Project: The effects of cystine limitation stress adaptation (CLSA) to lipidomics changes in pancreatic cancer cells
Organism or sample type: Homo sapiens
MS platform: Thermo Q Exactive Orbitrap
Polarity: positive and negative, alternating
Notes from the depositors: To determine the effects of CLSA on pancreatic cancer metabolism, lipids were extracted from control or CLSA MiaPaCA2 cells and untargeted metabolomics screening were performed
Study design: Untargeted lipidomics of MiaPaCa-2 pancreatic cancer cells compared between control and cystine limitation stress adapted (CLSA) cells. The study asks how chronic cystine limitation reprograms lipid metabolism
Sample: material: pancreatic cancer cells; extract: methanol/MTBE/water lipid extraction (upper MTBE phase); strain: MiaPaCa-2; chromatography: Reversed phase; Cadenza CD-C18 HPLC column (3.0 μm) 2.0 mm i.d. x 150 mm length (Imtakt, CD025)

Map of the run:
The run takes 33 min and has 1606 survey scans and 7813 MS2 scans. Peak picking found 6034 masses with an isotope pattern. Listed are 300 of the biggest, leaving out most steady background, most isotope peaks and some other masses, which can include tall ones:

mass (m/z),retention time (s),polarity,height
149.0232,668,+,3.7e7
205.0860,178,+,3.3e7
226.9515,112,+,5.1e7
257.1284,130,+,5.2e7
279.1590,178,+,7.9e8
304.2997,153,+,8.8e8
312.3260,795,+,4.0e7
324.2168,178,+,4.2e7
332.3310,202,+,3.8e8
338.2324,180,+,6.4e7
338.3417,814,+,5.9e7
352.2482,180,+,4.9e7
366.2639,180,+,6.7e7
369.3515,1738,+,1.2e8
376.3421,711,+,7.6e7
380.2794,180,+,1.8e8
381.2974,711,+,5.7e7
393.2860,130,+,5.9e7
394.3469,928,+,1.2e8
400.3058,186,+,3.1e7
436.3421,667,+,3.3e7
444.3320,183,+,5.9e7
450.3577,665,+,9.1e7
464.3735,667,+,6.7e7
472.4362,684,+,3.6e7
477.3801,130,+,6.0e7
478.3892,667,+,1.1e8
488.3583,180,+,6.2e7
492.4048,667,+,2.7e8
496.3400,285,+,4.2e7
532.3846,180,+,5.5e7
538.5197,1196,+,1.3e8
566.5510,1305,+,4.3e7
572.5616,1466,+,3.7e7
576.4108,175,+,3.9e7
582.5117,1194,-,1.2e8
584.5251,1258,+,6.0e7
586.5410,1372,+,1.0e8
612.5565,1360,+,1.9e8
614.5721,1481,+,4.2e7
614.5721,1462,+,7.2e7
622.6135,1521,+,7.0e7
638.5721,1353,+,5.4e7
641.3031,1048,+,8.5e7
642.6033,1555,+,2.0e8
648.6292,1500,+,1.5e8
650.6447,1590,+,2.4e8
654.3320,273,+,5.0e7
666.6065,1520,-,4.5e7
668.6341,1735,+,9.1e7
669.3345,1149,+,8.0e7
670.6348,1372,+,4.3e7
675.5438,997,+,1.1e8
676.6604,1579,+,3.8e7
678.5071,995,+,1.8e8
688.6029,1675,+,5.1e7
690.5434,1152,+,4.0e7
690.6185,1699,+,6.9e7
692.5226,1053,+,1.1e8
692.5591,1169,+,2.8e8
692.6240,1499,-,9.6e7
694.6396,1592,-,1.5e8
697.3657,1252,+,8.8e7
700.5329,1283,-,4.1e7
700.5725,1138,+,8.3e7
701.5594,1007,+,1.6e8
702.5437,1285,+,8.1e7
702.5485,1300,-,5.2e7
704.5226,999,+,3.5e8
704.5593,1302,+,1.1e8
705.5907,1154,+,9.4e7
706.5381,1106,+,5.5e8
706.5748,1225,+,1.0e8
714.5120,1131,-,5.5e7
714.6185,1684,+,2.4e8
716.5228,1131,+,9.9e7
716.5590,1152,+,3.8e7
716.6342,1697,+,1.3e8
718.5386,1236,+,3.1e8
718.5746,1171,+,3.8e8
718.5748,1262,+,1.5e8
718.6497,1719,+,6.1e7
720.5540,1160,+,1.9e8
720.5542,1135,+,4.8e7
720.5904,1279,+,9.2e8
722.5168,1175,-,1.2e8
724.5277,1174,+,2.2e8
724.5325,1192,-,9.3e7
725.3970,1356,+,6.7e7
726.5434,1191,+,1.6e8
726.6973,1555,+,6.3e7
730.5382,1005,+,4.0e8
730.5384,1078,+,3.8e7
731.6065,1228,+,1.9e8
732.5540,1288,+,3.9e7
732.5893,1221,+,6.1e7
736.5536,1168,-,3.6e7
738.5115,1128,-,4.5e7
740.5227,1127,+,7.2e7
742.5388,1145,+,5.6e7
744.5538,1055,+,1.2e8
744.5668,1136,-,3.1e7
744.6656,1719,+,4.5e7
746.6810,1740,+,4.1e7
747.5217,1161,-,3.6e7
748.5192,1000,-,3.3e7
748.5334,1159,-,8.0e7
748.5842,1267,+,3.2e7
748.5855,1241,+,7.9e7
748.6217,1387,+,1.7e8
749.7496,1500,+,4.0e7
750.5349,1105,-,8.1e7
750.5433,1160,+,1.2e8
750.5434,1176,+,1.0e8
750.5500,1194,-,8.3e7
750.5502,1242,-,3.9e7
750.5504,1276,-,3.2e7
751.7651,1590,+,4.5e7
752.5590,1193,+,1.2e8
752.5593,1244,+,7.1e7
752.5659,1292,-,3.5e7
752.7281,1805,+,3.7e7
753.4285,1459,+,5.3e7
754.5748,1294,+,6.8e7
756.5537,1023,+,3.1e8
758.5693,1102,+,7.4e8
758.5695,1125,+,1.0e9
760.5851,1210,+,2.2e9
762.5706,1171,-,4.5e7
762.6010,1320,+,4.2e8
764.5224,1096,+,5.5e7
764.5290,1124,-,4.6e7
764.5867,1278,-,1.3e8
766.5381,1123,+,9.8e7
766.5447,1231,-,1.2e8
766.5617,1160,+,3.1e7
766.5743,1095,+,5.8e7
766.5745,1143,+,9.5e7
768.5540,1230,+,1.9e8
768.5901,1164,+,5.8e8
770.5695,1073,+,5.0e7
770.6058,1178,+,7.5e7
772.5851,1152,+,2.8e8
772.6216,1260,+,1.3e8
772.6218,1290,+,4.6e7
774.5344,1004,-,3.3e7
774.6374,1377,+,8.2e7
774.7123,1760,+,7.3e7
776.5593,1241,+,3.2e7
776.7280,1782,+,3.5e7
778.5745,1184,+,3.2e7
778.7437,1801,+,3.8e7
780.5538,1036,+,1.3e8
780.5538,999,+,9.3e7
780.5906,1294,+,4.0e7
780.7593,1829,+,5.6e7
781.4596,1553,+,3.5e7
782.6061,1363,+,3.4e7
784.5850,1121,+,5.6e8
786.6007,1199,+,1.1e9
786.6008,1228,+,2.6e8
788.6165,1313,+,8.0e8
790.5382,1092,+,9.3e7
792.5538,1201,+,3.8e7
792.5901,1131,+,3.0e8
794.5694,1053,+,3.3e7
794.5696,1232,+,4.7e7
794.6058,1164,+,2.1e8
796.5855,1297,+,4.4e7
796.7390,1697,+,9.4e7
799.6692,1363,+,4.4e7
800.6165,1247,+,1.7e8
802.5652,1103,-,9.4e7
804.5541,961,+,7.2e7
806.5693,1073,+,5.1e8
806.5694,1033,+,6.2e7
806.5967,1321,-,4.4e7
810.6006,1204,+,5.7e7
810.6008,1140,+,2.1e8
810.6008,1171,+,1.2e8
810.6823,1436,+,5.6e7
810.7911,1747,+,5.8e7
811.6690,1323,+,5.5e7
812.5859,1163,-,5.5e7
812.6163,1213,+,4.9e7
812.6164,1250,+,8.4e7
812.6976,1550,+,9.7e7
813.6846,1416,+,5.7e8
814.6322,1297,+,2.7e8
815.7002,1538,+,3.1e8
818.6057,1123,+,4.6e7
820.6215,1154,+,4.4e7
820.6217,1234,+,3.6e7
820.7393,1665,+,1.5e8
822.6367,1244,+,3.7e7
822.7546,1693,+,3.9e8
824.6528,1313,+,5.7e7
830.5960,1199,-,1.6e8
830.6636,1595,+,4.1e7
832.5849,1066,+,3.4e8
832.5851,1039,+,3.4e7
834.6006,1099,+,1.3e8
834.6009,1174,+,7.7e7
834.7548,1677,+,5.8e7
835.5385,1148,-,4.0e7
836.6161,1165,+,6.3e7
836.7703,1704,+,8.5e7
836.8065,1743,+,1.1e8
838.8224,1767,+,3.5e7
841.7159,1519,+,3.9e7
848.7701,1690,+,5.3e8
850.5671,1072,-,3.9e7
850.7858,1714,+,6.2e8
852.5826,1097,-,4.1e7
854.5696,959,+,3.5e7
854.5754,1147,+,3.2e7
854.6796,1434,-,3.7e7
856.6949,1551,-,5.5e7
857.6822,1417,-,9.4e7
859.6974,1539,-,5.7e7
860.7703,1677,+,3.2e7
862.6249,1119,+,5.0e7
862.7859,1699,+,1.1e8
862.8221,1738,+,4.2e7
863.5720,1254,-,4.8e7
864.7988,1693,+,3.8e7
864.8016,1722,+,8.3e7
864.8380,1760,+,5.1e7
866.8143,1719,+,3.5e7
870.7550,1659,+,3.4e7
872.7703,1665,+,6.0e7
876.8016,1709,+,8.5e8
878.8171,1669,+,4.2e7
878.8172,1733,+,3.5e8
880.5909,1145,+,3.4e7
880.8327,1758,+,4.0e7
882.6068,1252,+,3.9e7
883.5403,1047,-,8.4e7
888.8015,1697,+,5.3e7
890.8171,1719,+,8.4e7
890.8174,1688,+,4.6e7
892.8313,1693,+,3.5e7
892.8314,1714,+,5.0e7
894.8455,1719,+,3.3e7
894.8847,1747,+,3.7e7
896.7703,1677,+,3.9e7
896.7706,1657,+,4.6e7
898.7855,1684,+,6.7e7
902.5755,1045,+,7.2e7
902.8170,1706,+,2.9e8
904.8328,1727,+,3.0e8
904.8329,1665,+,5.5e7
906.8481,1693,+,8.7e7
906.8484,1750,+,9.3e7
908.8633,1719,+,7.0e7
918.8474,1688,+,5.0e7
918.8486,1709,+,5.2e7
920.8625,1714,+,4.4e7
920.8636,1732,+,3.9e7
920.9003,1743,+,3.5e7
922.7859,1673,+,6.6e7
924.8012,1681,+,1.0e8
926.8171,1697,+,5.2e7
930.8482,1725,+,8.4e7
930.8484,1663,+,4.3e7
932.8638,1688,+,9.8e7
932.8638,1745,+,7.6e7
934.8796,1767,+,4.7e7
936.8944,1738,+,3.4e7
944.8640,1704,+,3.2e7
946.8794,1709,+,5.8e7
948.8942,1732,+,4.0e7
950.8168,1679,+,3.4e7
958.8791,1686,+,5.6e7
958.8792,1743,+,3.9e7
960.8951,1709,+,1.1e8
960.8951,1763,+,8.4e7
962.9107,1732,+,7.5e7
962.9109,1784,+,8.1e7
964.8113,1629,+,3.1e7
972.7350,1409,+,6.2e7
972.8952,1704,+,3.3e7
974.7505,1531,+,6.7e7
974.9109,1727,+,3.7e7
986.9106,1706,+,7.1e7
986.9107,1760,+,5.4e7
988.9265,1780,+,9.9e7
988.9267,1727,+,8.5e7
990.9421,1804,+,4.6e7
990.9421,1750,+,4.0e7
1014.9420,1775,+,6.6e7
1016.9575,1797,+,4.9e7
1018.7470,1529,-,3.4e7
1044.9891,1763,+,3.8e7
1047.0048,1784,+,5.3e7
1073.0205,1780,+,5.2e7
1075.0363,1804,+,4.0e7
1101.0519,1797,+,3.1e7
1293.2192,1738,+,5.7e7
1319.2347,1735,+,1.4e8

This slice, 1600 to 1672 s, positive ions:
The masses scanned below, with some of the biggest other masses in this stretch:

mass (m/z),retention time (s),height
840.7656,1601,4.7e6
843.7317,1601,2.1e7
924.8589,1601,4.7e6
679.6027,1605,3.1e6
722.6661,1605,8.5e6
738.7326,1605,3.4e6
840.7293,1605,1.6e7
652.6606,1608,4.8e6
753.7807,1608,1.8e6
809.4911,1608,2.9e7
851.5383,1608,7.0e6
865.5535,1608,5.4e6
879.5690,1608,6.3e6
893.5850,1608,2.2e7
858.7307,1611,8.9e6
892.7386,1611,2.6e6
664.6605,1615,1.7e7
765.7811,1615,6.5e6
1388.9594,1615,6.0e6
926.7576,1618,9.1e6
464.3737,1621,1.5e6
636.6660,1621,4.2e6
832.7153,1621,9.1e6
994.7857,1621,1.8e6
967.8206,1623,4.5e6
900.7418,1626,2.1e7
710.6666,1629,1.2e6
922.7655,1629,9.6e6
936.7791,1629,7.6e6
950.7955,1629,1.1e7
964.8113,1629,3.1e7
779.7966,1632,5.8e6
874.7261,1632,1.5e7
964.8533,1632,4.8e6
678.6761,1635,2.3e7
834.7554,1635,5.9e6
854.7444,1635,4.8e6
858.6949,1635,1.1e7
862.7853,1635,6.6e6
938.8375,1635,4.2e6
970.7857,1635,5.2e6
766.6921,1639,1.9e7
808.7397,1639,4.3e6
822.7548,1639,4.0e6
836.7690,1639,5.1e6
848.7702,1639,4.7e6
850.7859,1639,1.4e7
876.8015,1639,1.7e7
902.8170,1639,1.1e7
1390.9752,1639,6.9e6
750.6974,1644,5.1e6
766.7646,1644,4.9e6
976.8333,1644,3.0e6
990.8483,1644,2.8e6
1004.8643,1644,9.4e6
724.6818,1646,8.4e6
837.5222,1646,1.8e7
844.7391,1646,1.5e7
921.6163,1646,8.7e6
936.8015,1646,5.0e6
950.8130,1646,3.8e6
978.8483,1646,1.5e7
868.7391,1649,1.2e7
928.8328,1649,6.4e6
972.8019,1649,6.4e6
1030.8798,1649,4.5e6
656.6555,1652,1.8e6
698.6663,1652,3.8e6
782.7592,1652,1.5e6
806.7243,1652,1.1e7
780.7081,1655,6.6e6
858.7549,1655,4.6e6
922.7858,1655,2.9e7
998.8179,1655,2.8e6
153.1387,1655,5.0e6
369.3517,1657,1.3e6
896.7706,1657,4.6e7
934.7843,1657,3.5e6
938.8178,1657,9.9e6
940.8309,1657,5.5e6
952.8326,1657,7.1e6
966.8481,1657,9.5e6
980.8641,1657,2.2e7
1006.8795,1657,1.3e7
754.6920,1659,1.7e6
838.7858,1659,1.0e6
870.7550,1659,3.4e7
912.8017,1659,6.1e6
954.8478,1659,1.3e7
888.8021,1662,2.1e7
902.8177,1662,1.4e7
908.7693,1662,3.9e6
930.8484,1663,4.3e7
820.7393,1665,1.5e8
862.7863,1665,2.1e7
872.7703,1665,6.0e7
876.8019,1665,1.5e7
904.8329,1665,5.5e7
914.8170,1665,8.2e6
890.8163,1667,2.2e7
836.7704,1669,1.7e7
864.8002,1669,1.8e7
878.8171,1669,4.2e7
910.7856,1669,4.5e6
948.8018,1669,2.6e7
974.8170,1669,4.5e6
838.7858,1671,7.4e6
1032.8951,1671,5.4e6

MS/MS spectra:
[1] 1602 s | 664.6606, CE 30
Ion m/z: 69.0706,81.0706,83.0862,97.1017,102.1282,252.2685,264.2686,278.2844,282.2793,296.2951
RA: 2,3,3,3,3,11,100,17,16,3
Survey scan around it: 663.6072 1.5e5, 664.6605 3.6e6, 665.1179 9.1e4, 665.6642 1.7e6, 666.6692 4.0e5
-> [M+H]+ of Cer 18:1;O2/25:0, C43H85NO3 (rule-based lipid annotation).
Peak assignments: 282.2793 C18H36NO+ | 278.2844 C19H36N+ | 264.2686 C18H34N+ | 252.2685 C17H34N+

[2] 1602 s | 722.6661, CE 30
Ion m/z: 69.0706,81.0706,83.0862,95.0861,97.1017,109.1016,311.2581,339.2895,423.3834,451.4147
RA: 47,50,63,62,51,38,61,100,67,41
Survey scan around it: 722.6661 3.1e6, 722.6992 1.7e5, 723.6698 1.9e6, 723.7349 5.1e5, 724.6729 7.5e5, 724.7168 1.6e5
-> Composition C45H88NO5+; not identified further.
Peak assignments: 451.4147 C29H55O3+ | 423.3834 C27H51O3+ | 339.2895 C21H39O3+ | 311.2581 C19H35O3+ | 109.1016 C8H13+ | 97.1017 C7H13+ | 95.0861 C7H11+ | 83.0862 C6H11+ | 81.0706 C6H9+ | 69.0706 C5H9+

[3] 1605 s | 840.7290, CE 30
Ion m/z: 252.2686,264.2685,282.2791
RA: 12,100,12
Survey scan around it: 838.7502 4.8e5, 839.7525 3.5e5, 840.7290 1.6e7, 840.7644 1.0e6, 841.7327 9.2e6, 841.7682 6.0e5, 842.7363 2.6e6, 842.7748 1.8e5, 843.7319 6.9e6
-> HexCer 18:1;O2/26:0, C50H97NO8, [M+H]+; hexosylceramide by its class-specific fragments.
Peak assignments: 282.2791 C18H36NO+ | 264.2685 C18H34N+ | 252.2686 C17H34N+

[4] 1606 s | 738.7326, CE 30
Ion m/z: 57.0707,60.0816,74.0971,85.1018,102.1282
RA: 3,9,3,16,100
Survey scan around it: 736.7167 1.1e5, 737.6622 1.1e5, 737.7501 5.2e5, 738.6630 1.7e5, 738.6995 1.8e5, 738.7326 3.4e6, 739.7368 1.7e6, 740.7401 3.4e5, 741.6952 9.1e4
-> The ion is best explained as C47H96NO4+.
Peak assignments: 85.1018 C6H13+

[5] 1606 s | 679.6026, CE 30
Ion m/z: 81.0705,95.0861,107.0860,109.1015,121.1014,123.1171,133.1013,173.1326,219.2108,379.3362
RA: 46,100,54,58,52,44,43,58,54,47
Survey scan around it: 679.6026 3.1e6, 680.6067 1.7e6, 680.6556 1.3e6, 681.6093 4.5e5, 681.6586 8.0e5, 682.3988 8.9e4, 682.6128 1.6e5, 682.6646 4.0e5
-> Ion formula probably C46H79O3+.
Peak assignments: 379.3362 C28H43+ | 219.2108 C16H27+ | 173.1326 C13H17+ | 133.1013 C10H13+ | 123.1171 C9H15+ | 121.1014 C9H13+ | 109.1015 C8H13+ | 107.0860 C8H11+ | 95.0861 C7H11+ | 81.0705 C6H9+

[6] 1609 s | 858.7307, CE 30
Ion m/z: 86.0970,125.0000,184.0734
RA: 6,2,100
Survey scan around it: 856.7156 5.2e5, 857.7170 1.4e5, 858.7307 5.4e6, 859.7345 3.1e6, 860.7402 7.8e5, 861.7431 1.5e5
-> Level 3: PC O-42:1 | C50H100NO7P | [M+H]+.
Peak assignments: 184.0734 C5H15NO4P+ | 86.0970 C5H12N+

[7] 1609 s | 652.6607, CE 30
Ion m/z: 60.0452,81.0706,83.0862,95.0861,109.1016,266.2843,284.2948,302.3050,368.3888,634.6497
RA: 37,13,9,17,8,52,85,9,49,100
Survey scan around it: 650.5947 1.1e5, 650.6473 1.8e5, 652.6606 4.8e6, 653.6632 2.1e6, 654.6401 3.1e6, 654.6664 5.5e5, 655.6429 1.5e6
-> Lipid Cer 42:0;O2 (C42H85NO3, [M+H]+), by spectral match.
Peak assignments: 634.6497 C42H84NO2+ (loss of H2O) | 368.3888 C24H50NO+ | 302.3050 C18H40NO2+ | 284.2948 C18H38NO+ | 266.2843 C18H36N+ | 109.1016 C8H13+ | 95.0861 C7H11+

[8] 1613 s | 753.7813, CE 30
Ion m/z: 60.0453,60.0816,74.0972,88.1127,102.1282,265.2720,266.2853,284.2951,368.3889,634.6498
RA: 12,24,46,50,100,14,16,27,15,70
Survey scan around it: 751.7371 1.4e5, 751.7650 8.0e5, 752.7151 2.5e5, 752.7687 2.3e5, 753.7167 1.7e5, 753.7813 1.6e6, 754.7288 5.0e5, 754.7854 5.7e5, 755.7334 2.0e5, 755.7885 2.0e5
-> By mass alone: 102.1282 C6H16N+, 88.1127 C5H14N+, 74.0972 C4H12N+. Candidate ion formulas, none certain: C48H101N2O3+, score 0.22.

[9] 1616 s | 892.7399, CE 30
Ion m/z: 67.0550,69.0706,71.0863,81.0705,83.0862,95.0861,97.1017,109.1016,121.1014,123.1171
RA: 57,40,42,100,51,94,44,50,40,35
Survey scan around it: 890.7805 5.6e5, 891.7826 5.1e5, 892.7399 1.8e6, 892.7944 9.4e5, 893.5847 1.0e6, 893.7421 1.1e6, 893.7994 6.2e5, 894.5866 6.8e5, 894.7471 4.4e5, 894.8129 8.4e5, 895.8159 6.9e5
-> Likely formula C57H94O6 ([M+NH4]+, ion C57H98NO6+).
Peak assignments: 123.1171 C9H15+ | 121.1014 C9H13+ | 109.1016 C8H13+ | 97.1017 C7H13+ | 95.0861 C7H11+ | 83.0862 C6H11+ | 81.0705 C6H9+ | 71.0863 C5H11+ | 69.0706 C5H9+ | 67.0550 C5H7+

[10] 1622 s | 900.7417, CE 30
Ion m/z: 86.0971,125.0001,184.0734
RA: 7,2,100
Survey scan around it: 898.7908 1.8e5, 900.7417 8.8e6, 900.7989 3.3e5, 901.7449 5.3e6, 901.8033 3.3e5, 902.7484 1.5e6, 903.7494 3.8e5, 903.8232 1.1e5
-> Likely formula C52H102NO8P ([M+H]+, ion C52H103NO8P+).
Peak assignments: 184.0734 C5H15NO4P+ | 86.0971 C5H12N+

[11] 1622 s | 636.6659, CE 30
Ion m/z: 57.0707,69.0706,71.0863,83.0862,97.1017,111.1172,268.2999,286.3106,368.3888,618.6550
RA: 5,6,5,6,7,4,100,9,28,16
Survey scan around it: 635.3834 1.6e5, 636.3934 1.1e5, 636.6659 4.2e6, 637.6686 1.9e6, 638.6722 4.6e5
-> Composition C42H86NO2+; not identified further.
Peak assignments: 618.6550 C42H84NO+ (loss of H2O) | 368.3888 C24H50NO+ | 286.3106 C18H40NO+ | 268.2999 C18H38N+ | 97.1017 C7H13+ | 83.0862 C6H11+ | 71.0863 C5H11+ | 69.0706 C5H9+ | 57.0707 C4H9+

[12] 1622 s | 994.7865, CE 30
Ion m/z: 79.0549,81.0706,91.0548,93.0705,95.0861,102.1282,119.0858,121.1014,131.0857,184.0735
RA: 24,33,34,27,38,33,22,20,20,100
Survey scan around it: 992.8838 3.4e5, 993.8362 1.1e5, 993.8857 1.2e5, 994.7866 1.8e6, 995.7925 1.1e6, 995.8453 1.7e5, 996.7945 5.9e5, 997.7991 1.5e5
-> Level 4: C65H104NO6+.
Peak assignments: 131.0857 C10H11+ | 121.1014 C9H13+ | 119.0858 C9H11+ | 102.1282 C6H16N+ | 95.0861 C7H11+ | 93.0705 C7H9+ | 91.0548 C7H7+ | 81.0706 C6H9+ | 79.0549 C6H7+

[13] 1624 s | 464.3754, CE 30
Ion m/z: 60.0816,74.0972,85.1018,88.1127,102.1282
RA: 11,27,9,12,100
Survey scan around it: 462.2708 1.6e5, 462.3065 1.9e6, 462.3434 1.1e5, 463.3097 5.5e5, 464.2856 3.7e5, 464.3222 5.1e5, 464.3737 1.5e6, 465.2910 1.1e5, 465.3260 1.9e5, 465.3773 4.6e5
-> By mass alone: 102.1282 C6H16N+, 88.1127 C5H14N+, 85.1018 C6H13+, 74.0972 C4H12N+. Candidate ion formulas, none certain: C28H50NO4+, score 0.47.

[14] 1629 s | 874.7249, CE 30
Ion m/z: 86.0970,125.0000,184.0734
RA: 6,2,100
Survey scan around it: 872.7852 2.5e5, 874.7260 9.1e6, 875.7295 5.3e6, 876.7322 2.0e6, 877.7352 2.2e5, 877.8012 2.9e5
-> Likely formula C50H100NO8P ([M+H]+, ion C50H101NO8P+). Likely class: Glycerophospholipids.
Peak assignments: 184.0734 C5H15NO4P+ | 86.0970 C5H12N+

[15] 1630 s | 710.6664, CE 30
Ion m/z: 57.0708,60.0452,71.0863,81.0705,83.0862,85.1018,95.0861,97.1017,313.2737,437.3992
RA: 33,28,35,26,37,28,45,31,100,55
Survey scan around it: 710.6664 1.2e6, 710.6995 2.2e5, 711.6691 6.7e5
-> Composition C44H88NO5+; not identified further.
Peak assignments: 437.3992 C28H53O3+ | 313.2737 C19H37O3+ | 97.1017 C7H13+ | 95.0861 C7H11+ | 85.1018 C6H13+ | 83.0862 C6H11+ | 81.0705 C6H9+ | 71.0863 C5H11+ | 57.0708 C4H9+

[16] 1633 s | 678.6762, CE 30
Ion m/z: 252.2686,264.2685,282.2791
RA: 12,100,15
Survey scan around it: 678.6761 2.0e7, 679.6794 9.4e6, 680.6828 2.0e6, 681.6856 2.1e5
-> Lipid: Cer 18:1;O2/26:0 (C44H87NO3, [M+H]+).
Peak assignments: 282.2791 C18H36NO+ | 264.2685 C18H34N+ | 252.2686 C17H34N+

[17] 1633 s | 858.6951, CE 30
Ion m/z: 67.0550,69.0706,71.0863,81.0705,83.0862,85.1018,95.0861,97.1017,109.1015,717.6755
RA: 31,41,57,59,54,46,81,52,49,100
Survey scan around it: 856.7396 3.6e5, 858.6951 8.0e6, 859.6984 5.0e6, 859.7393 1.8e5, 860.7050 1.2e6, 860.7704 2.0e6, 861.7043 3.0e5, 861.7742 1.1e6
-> Composition C49H97NO8P+; not identified further. Likely class: Glycerophospholipids.
Peak assignments: 717.6755 C47H89O4+ | 109.1015 C8H13+ | 97.1017 C7H13+ | 95.0861 C7H11+ | 85.1018 C6H13+ | 83.0862 C6H11+ | 81.0705 C6H9+ | 71.0863 C5H11+ | 69.0706 C5H9+ | 67.0550 C5H7+

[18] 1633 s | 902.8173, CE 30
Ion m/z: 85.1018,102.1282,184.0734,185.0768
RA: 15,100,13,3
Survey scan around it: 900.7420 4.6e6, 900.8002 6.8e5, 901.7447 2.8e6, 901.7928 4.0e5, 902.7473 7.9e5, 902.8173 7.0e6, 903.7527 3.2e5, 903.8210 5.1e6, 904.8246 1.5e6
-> Composition C57H108NO6+; not identified further.
Peak assignments: 85.1018 C6H13+

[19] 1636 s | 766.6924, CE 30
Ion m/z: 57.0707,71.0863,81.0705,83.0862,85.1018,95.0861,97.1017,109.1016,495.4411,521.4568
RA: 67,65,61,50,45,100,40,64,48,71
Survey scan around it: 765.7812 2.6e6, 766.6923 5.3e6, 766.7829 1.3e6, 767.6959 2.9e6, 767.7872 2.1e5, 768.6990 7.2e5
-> Composition C47H92NO6+; not identified further.
Peak assignments: 521.4568 C33H61O4+ | 495.4411 C31H59O4+ | 109.1016 C8H13+ | 97.1017 C7H13+ | 95.0861 C7H11+ | 85.1018 C6H13+ | 83.0862 C6H11+ | 81.0705 C6H9+ | 71.0863 C5H11+ | 57.0707 C4H9+

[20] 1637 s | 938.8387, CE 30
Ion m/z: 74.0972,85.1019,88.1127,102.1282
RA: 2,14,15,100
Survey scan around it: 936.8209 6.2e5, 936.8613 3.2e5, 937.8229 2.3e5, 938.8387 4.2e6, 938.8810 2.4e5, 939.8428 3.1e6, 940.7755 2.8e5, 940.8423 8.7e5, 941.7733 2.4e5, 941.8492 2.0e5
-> By mass alone: 102.1282 C6H16N+, 88.1127 C5H14N+, 85.1019 C6H13+.

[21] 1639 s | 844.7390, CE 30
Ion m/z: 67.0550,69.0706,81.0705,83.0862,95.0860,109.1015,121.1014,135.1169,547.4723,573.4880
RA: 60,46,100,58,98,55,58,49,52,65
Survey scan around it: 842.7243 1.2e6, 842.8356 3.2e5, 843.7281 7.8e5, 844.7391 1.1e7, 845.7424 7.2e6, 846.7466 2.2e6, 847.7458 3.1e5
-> Ion formula probably C51H99NNaO6+. Another ion of the same compound would help confirm this.
Peak assignments: 573.4880 C35H66NaO4+ | 135.1169 C10H15+ | 121.1014 C9H13+ | 109.1015 C8H13+ | 95.0860 C7H11+ | 83.0862 C6H11+ | 81.0705 C6H9+ | 69.0706 C5H9+ | 67.0550 C5H7+

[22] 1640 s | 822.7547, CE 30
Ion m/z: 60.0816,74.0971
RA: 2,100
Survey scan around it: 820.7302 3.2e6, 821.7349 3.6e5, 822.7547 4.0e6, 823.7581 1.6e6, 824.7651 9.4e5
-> Composition C51H100NO6+; not identified further.

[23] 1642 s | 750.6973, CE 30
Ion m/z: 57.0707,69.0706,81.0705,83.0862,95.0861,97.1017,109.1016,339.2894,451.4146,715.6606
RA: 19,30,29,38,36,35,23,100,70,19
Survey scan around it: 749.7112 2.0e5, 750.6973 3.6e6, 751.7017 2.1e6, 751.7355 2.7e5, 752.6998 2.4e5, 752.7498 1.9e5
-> Composition C47H92NO5+; not identified further.
Peak assignments: 715.6606 C47H87O4+ (loss of H2O + NH3) | 451.4146 C29H55O3+ | 339.2894 C21H39O3+ | 109.1016 C8H13+ | 97.1017 C7H13+ | 95.0861 C7H11+ | 83.0862 C6H11+ | 81.0705 C6H9+ | 69.0706 C5H9+ | 57.0707 C4H9+

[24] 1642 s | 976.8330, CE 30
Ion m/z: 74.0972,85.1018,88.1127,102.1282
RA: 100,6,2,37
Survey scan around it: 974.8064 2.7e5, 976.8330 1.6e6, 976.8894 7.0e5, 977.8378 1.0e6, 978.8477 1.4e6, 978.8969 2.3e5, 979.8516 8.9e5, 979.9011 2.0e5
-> Composition C63H110NO6+; not identified further.
Peak assignments: 102.1282 C6H16N+ | 85.1018 C6H13+ | 74.0972 C4H12N+

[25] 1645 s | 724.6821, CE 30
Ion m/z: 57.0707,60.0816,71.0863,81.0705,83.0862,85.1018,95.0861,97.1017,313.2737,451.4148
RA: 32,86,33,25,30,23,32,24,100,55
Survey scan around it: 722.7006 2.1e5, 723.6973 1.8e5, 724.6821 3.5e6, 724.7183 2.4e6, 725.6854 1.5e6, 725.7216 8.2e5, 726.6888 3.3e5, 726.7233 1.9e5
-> Composition C45H90NO5+; not identified further.
Peak assignments: 451.4148 C29H55O3+ | 313.2737 C19H37O3+ | 97.1017 C7H13+ | 95.0861 C7H11+ | 85.1018 C6H13+ | 83.0862 C6H11+ | 81.0705 C6H9+ | 71.0863 C5H11+ | 57.0707 C4H9+

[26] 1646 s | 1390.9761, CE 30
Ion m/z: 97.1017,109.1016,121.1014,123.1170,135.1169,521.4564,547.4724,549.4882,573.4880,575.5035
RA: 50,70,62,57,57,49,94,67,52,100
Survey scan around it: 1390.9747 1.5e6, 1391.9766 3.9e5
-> Composition C75H142NO17P2+; not identified further.
Peak assignments: 135.1169 C10H15+ | 123.1170 C9H15+ | 121.1014 C9H13+ | 109.1016 C8H13+ | 97.1017 C7H13+

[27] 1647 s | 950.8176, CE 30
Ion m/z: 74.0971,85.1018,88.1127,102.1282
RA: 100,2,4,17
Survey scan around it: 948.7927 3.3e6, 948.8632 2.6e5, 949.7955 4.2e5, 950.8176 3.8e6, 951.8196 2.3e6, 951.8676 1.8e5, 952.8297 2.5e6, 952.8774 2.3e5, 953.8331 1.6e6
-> Composition C61H108NO6+; not identified further.

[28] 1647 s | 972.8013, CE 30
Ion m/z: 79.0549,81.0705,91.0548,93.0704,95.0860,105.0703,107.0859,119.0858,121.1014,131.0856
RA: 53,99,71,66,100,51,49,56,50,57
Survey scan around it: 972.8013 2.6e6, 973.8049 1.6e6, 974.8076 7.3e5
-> Ion formula probably C63H106NO6+.
Peak assignments: 131.0856 C10H11+ | 121.1014 C9H13+ | 119.0858 C9H11+ | 107.0859 C8H11+ | 105.0703 C8H9+ | 95.0860 C7H11+ | 93.0704 C7H9+ | 91.0548 C7H7+ | 81.0705 C6H9+ | 79.0549 C6H7+

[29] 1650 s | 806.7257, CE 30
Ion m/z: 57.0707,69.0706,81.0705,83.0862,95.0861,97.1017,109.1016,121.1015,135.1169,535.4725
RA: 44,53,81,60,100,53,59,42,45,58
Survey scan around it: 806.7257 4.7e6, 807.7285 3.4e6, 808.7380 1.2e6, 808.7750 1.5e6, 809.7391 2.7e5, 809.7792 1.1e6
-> Lipid: TG 47:2 (C50H92O6, [M+NH4]+).
Peak assignments: 535.4725 C34H63O4+ | 135.1169 C10H15+ | 121.1015 C9H13+ | 109.1016 C8H13+ | 97.1017 C7H13+ | 95.0861 C7H11+ | 83.0862 C6H11+ | 81.0705 C6H9+ | 69.0706 C5H9+ | 57.0707 C4H9+

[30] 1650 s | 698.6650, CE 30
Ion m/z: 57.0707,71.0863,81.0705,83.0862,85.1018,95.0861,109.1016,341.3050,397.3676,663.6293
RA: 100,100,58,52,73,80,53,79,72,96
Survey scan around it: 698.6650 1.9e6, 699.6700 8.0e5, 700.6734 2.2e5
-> Composition C43H88NO5+; not identified further. Likely class: Glycerolipids.
Peak assignments: 663.6293 C43H83O4+ (loss of H2O + NH3) | 397.3676 C25H49O3+ | 341.3050 C21H41O3+ | 109.1016 C8H13+ | 95.0861 C7H11+ | 85.1018 C6H13+ | 83.0862 C6H11+ | 81.0705 C6H9+ | 71.0863 C5H11+ | 57.0707 C4H9+

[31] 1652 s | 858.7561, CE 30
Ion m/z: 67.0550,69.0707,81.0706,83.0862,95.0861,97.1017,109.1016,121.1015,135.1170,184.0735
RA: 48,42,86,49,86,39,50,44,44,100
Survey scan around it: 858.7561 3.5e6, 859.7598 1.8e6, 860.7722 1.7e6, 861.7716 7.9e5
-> Level 4: C54H100NO6+.
Peak assignments: 135.1170 C10H15+ | 121.1015 C9H13+ | 109.1016 C8H13+ | 97.1017 C7H13+ | 95.0861 C7H11+ | 83.0862 C6H11+ | 81.0706 C6H9+ | 69.0707 C5H9+ | 67.0550 C5H7+

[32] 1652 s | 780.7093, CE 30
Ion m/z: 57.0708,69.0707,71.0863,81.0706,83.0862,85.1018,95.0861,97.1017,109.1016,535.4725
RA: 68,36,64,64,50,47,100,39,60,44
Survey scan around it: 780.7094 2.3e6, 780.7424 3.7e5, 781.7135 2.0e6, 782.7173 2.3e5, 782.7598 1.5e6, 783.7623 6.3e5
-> Composition C48H94NO6+; not identified further.
Peak assignments: 535.4725 C34H63O4+ | 109.1016 C8H13+ | 97.1017 C7H13+ | 95.0861 C7H11+ | 85.1018 C6H13+ | 83.0862 C6H11+ | 81.0706 C6H9+ | 71.0863 C5H11+ | 69.0707 C5H9+ | 57.0708 C4H9+

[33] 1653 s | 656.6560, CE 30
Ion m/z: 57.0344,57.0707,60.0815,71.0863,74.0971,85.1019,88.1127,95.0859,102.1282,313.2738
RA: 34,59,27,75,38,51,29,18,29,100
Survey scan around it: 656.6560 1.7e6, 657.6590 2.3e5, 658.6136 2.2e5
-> Composition C41H86NO4+; not identified further.
Peak assignments: 313.2738 C19H37O3+ | 95.0859 C7H11+ | 85.1019 C6H13+ | 71.0863 C5H11+ | 57.0707 C4H9+ | 57.0344 C3H5O+

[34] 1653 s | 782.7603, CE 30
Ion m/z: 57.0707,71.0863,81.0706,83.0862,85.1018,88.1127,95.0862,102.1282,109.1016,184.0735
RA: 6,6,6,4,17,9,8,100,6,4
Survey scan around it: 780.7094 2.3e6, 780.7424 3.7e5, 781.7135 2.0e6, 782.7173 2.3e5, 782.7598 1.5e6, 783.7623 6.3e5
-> Ion formula probably C49H100NO5+.
Peak assignments: 109.1016 C8H13+ | 95.0862 C7H11+ | 85.1018 C6H13+ | 81.0706 C6H9+ | 71.0863 C5H11+ | 57.0707 C4H9+

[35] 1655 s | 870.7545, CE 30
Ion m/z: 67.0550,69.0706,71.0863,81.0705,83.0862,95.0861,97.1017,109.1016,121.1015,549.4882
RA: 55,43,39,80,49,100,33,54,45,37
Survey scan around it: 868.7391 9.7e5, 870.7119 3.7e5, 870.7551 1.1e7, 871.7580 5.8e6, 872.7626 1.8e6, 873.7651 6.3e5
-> Ion formula probably C55H100NO6+.
Peak assignments: 549.4882 C35H65O4+ | 121.1015 C9H13+ | 109.1016 C8H13+ | 97.1017 C7H13+ | 95.0861 C7H11+ | 83.0862 C6H11+ | 81.0705 C6H9+ | 71.0863 C5H11+ | 69.0706 C5H9+ | 67.0550 C5H7+

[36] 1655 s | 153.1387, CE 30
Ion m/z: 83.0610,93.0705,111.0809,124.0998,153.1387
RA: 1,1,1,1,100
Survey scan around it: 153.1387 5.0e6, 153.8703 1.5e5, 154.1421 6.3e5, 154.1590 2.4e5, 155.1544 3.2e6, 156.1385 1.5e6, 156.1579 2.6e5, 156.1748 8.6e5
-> Composition C9H17N2+; not identified further.
Peak assignments: 153.1387 C9H17N2+ precursor | 93.0705 C7H9+ (loss of C2H8N2) | 83.0610 C4H7N2+ (loss of C5H10)

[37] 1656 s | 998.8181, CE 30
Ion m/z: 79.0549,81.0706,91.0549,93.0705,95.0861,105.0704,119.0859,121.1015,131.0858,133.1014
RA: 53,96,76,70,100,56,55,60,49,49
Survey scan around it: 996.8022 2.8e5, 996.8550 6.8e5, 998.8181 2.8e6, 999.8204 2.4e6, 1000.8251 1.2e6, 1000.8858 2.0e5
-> Composition C65H108NO6+; not identified further.
Peak assignments: 133.1014 C10H13+ | 131.0858 C10H11+ | 121.1015 C9H13+ | 119.0859 C9H11+ | 105.0704 C8H9+ | 95.0861 C7H11+ | 93.0705 C7H9+ | 91.0549 C7H7+ | 81.0706 C6H9+ | 79.0549 C6H7+

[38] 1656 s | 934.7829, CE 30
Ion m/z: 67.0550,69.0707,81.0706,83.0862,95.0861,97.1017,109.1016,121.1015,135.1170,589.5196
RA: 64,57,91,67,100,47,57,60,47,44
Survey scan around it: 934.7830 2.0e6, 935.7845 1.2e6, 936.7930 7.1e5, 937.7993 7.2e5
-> Composition C60H104NO6+; not identified further. Likely class: Glycerolipids.
Peak assignments: 589.5196 C38H69O4+ | 135.1170 C10H15+ | 121.1015 C9H13+ | 109.1016 C8H13+ | 97.1017 C7H13+ | 95.0861 C7H11+ | 83.0862 C6H11+ | 81.0706 C6H9+ | 69.0707 C5H9+ | 67.0550 C5H7+

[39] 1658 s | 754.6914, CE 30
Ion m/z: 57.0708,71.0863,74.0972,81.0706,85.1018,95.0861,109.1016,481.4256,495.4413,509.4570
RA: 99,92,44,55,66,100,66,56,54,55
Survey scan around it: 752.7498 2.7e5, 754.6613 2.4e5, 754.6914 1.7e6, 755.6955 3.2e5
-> Composition C46H92NO6+; not identified further.
Peak assignments: 509.4570 C32H61O4+ | 495.4413 C31H59O4+ | 481.4256 C30H57O4+ | 109.1016 C8H13+ | 95.0861 C7H11+ | 85.1018 C6H13+ | 81.0706 C6H9+ | 71.0863 C5H11+ | 57.0708 C4H9+

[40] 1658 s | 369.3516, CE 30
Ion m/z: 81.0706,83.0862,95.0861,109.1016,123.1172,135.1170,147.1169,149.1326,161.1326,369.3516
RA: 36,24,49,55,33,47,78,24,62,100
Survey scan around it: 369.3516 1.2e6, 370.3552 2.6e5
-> Composition C27H45+; not identified further.
Peak assignments: 369.3516 C27H45+ precursor | 161.1326 C12H17+ | 149.1326 C11H17+ | 147.1169 C11H15+ | 135.1170 C10H15+ | 123.1172 C9H15+ | 109.1016 C8H13+ | 95.0861 C7H11+ | 83.0862 C6H11+ | 81.0706 C6H9+

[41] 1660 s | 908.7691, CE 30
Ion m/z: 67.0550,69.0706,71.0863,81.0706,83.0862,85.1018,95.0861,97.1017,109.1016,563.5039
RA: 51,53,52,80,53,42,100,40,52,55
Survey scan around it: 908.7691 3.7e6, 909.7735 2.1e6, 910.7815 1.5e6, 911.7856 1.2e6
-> Composition C58H102NO6+; not identified further.
Peak assignments: 563.5039 C36H67O4+ | 109.1016 C8H13+ | 97.1017 C7H13+ | 95.0861 C7H11+ | 85.1018 C6H13+ | 83.0862 C6H11+ | 81.0706 C6H9+ | 71.0863 C5H11+ | 69.0706 C5H9+ | 67.0550 C5H7+

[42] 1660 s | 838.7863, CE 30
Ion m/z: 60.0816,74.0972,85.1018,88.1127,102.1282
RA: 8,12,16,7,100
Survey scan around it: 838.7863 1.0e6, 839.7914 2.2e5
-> Composition C52H104NO6+; not identified further.
Peak assignments: 85.1018 C6H13+

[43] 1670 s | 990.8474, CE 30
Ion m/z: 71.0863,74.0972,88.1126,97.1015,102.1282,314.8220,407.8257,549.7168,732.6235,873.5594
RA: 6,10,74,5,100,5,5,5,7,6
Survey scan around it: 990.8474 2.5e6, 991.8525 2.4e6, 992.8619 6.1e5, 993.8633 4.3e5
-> Ion formula probably C64H112NO6+. The call may need more than this one scan.
Peak assignments: 97.1015 C7H13+ | 71.0863 C5H11+

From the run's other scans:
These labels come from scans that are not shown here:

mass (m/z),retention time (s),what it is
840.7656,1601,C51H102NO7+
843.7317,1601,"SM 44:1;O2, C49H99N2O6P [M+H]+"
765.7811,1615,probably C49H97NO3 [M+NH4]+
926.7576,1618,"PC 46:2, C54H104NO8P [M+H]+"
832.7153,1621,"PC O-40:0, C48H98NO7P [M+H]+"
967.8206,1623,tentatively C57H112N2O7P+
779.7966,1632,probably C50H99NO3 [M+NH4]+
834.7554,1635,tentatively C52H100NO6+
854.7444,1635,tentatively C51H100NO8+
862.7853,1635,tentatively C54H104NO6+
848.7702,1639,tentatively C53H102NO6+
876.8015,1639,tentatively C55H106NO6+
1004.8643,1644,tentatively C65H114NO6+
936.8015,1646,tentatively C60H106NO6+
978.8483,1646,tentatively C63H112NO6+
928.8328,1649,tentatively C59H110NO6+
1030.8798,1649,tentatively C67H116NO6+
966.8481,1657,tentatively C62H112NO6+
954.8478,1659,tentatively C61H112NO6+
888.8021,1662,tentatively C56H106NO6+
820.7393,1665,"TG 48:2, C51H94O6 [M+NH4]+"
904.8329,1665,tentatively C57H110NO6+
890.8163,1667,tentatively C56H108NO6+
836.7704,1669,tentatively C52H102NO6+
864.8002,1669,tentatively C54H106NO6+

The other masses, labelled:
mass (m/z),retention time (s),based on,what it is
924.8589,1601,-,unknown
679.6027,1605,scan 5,tentatively C46H79O3+
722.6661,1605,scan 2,C45H88NO5+
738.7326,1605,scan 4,C47H96NO4+
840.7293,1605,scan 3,"HexCer 18:1;O2/26:0, C50H97NO8 [M+H]+"
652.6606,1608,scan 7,"putatively Cer 42:0;O2, C42H85NO3 [M+H]+"
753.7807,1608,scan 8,unknown
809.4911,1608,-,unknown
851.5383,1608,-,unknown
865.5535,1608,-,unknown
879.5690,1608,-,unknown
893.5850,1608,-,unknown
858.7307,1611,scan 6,"PC O-42:1, C50H100NO7P [M+H]+"
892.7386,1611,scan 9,probably C57H94O6 [M+NH4]+
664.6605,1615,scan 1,"Cer 18:1;O2/25:0, C43H85NO3 [M+H]+"
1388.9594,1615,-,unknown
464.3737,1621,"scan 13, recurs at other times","unknown (perhaps background, or a peak's tail)"
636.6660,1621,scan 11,C42H86NO2+
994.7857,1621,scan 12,C65H104NO6+
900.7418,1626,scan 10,probably C52H102NO8P [M+H]+
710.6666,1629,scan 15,C44H88NO5+
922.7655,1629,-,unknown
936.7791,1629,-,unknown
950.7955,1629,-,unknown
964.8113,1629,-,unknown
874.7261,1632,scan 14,probably C50H100NO8P [M+H]+
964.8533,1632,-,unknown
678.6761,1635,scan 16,"Cer 18:1;O2/26:0, C44H87NO3 [M+H]+"
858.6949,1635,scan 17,C49H97NO8P+
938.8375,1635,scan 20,unknown
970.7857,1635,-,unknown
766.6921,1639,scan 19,C47H92NO6+
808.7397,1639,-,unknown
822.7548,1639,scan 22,C51H100NO6+
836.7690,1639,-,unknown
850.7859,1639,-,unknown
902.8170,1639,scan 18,C57H108NO6+
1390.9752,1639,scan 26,C75H142NO17P2+
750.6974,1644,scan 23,C47H92NO5+
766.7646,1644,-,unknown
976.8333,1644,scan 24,C63H110NO6+
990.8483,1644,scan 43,tentatively C64H112NO6+
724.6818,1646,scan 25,C45H90NO5+
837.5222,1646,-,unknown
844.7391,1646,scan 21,tentatively C51H99NNaO6+
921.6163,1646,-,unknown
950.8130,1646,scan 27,C61H108NO6+
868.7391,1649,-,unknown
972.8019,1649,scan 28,tentatively C63H106NO6+
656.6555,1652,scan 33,C41H86NO4+
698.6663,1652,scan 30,C43H88NO5+
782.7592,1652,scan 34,tentatively C49H100NO5+
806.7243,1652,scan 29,"TG 47:2, C50H92O6 [M+NH4]+"
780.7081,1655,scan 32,C48H94NO6+
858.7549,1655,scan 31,C54H100NO6+
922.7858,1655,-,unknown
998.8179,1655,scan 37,C65H108NO6+
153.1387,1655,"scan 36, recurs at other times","C9H17N2+ (perhaps background, or a peak's tail)"
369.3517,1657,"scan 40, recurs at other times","C27H45+ (perhaps background, or a peak's tail)"
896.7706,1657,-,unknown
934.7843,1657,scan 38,C60H104NO6+
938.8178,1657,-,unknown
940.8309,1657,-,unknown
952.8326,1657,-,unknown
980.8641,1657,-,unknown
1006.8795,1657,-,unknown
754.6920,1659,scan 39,C46H92NO6+
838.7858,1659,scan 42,C52H104NO6+
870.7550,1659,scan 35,tentatively C55H100NO6+
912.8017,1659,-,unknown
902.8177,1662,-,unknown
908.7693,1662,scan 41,C58H102NO6+
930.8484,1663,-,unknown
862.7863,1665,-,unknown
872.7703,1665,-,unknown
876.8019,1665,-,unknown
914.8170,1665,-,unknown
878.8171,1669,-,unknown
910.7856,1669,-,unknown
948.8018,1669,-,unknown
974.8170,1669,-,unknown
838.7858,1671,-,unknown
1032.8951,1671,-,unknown